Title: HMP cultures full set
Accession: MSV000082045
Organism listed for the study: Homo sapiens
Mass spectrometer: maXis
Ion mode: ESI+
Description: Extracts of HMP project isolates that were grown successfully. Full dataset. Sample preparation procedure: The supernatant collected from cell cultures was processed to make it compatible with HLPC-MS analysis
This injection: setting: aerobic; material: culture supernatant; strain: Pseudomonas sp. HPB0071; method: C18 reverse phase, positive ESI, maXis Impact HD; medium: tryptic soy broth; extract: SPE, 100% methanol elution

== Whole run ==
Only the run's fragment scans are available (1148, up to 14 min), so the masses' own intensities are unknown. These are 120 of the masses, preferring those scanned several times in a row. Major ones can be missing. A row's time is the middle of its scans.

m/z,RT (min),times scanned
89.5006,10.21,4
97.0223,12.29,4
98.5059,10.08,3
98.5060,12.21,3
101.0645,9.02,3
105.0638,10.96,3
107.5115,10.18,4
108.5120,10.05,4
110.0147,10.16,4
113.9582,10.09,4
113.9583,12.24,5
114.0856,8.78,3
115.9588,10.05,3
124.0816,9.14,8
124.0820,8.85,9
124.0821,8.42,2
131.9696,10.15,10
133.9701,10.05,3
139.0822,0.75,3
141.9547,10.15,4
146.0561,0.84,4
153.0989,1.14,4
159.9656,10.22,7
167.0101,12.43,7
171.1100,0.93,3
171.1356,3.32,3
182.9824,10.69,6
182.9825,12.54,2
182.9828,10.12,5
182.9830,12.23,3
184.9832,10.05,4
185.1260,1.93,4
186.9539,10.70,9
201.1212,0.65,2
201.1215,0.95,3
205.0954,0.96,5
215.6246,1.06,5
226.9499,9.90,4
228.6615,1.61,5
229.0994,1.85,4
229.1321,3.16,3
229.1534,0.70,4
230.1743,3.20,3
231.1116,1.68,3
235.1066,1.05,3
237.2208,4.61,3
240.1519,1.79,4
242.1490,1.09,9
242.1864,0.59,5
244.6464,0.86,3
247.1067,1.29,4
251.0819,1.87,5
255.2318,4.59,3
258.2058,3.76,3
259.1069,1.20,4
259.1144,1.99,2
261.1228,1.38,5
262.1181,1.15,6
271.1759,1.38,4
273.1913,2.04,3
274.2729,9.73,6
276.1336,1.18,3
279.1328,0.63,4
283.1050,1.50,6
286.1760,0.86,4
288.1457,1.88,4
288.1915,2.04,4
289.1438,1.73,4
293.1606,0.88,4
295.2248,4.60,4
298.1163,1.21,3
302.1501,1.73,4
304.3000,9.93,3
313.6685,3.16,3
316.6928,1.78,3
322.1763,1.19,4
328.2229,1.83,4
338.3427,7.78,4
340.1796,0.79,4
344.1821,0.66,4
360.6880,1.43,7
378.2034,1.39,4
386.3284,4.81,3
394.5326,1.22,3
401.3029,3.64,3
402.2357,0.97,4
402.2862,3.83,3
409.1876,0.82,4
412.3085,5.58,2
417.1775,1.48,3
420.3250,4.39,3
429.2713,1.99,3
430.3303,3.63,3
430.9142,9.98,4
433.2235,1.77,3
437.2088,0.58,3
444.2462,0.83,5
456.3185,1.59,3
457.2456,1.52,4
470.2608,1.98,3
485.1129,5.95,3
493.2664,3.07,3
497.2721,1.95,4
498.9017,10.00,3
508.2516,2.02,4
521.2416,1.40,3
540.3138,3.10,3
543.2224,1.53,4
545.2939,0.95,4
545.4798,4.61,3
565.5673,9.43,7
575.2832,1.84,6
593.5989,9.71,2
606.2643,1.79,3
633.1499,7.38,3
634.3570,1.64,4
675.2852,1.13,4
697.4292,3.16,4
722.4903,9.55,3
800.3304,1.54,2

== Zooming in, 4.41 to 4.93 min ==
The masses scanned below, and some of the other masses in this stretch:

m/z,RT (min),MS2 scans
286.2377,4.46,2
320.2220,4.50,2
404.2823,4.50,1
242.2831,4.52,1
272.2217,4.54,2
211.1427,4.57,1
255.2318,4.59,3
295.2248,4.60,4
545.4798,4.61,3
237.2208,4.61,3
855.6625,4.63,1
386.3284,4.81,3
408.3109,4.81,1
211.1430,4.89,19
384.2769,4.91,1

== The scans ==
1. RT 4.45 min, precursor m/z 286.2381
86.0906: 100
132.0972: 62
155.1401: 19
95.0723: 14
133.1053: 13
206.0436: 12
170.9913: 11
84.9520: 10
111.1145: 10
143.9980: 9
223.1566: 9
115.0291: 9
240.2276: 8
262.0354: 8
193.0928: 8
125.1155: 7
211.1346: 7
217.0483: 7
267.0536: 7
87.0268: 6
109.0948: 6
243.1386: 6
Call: Ion formula probably C16H32NO3+. Some main peaks are unassigned, so the spectrum may be mixed.

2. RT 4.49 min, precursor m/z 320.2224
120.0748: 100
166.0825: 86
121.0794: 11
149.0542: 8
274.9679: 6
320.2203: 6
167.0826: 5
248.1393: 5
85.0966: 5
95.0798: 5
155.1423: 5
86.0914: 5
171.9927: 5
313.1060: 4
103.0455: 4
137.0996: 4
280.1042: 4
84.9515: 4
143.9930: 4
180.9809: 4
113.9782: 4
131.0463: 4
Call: Ion formula probably C19H30NO3+. Some main peaks are unassigned, so the spectrum may be mixed.

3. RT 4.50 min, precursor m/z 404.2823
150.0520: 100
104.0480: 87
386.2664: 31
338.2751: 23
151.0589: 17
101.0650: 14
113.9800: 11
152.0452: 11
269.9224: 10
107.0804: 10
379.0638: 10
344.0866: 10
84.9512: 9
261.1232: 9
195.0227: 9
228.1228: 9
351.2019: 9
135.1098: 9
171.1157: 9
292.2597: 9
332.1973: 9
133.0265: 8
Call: Ion formula probably C21H42NO4S+.

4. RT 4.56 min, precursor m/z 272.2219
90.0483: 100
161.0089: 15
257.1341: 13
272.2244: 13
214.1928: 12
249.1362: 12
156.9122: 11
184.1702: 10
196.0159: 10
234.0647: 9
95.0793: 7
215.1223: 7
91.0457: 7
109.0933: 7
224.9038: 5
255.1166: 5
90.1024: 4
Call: Ion formula probably C15H30NO3+. Some main peaks are unassigned, so the spectrum may be mixed.

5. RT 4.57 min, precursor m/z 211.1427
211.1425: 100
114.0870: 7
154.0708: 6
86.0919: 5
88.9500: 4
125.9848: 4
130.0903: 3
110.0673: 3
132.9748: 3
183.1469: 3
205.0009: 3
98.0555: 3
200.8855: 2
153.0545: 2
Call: Ion formula probably C11H19N2O2+.

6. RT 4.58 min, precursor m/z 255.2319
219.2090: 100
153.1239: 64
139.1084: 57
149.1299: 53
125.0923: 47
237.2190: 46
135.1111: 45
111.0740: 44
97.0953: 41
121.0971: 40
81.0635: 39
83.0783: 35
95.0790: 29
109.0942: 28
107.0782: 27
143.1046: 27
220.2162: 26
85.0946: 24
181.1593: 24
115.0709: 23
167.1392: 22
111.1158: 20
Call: Assigned ions: 237.2190 C16H29O+, 219.2090 C16H27+. Ion formula C16H31O2+; adduct and structure open. Some main peaks are unassigned, so the spectrum may be mixed.

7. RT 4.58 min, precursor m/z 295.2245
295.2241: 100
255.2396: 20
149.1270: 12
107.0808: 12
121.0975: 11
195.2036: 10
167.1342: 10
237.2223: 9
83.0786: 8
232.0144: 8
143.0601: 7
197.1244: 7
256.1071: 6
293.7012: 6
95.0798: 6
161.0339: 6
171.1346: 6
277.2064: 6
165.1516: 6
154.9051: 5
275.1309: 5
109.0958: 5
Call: No confident match or formula.

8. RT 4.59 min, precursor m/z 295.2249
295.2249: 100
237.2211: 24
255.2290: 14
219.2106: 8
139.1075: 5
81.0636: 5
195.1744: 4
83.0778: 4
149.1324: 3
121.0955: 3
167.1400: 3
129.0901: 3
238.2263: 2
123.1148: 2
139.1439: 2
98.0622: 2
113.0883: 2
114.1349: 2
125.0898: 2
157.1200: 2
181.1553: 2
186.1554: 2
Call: Low-mass fragments fit 149.1324 C11H17+.

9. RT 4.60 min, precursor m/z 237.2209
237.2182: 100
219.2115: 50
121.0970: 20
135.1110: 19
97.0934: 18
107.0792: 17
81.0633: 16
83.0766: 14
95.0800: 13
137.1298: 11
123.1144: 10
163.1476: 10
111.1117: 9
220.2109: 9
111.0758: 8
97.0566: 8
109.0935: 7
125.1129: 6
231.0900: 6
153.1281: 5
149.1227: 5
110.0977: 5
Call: Low-mass fragments fit 163.1476 C12H19+, 153.1281 C10H17O+.

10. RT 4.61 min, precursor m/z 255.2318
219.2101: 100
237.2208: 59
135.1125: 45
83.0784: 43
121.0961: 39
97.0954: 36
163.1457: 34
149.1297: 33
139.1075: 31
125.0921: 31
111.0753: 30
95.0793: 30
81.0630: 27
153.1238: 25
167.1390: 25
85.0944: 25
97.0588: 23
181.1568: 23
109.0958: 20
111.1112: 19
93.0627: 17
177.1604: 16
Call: Fragment formulas: 237.2208 C16H29O+, 219.2101 C16H27+, 181.1568 C12H21O+. Ion formula C16H31O2+; adduct and structure open. Some main peaks are unassigned, so the spectrum may be mixed.

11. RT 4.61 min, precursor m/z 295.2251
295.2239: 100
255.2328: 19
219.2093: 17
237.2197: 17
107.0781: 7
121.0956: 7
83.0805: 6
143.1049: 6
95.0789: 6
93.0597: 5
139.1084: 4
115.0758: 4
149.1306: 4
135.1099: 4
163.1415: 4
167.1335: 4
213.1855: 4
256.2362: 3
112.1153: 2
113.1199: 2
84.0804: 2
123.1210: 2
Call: Low-mass fragments fit 115.0758 C6H11O2+, 84.0804 C5H10N+.

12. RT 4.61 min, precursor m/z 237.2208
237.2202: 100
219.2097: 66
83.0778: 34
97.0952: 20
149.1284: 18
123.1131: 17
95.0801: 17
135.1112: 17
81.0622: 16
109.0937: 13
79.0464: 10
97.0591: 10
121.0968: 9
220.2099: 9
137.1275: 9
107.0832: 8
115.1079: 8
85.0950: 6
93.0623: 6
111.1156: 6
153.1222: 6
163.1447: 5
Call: Fragments: 219.2097 C16H27+, 111.1156 C8H15+. Ion formula C16H29O+; adduct and structure open. Some main peaks are unassigned, so the spectrum may be mixed.

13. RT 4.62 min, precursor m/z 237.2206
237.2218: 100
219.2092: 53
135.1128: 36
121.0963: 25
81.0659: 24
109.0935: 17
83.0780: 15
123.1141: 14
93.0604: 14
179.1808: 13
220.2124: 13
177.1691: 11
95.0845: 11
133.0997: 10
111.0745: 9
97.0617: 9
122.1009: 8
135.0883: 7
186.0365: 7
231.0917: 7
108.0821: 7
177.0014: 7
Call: C16H29O+; most likely C16H28O as [M+H]+. No structure assigned. Some main peaks are unassigned, so the spectrum may be mixed.

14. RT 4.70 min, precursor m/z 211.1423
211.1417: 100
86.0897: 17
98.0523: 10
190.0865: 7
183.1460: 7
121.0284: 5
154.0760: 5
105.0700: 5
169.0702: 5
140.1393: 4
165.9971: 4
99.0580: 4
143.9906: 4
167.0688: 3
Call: Ion formula C11H19N2O2+; adduct and structure open. A better scan would help confirm this.

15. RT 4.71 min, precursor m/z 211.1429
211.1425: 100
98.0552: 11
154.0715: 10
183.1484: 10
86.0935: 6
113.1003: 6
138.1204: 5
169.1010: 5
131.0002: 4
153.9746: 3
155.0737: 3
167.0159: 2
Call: Ion formula probably C11H19N2O2+.

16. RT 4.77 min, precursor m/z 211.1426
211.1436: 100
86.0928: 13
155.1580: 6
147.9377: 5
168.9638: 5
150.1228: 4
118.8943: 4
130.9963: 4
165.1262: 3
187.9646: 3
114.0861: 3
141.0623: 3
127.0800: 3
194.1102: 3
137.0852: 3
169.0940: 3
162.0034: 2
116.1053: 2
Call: Ion formula C11H19N2O2+; adduct and structure open. A better scan would help confirm this.

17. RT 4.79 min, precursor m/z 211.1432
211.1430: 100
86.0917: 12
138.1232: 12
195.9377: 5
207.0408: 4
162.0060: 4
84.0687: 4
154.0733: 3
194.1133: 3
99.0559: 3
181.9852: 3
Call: Ion formula probably C11H19N2O2+.

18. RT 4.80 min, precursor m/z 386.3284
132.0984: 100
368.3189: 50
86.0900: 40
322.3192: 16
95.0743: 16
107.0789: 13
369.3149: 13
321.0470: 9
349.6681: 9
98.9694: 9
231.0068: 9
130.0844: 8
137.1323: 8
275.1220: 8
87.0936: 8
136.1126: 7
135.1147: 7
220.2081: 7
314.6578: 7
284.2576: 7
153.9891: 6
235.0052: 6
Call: Ion formula probably C22H44NO4+. A better scan would help confirm this. Some main peaks are unassigned, so the spectrum may be mixed.

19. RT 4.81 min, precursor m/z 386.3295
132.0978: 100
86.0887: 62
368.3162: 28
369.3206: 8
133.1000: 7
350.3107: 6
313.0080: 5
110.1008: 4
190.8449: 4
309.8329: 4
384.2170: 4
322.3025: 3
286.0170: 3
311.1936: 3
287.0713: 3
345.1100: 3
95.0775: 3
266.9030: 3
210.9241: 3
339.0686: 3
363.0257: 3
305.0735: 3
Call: Ion formula probably C22H44NO4+. A better scan would help confirm this. Some main peaks are unassigned, so the spectrum may be mixed.

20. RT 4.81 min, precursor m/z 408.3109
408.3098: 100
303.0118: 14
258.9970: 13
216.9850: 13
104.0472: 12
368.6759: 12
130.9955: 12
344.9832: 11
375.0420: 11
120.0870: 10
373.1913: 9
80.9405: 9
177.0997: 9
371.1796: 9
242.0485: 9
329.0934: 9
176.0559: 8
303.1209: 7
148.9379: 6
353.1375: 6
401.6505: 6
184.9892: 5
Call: Ion formula probably C22H43NNaO4+. This ion alone may not settle the call.

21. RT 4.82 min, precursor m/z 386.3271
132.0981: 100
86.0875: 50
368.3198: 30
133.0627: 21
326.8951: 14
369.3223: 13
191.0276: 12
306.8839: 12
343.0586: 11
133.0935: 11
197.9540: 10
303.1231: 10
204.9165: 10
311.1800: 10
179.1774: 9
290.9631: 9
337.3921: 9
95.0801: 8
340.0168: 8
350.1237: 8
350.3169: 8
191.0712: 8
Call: Ion formula probably C22H44NO4+. Some main peaks are unassigned, so the spectrum may be mixed.

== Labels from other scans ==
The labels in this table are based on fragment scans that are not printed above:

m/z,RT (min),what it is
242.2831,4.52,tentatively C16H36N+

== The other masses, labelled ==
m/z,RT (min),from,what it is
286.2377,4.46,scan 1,tentatively C16H32NO3+ (the spectrum may be mixed)
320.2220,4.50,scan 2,tentatively C19H30NO3+ (the spectrum may be mixed)
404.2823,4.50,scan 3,tentatively C21H42NO4S+
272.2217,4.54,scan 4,tentatively C15H30NO3+ (the spectrum may be mixed)
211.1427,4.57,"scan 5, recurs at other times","tentatively C11H19N2O2+ (perhaps background, or a peak's tail)"
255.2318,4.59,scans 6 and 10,probably C16H31O2+ (the spectrum may be mixed)
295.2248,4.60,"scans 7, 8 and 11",unassigned
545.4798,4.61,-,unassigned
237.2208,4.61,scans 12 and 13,probably C16H28O [M+H]+ (the spectrum may be mixed)
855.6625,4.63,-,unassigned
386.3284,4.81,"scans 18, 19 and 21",tentatively C22H44NO4+ (the spectrum may be mixed)
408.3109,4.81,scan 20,tentatively C22H43NNaO4+
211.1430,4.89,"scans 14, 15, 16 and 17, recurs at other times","probably C11H19N2O2+ (perhaps background, or a peak's tail)"
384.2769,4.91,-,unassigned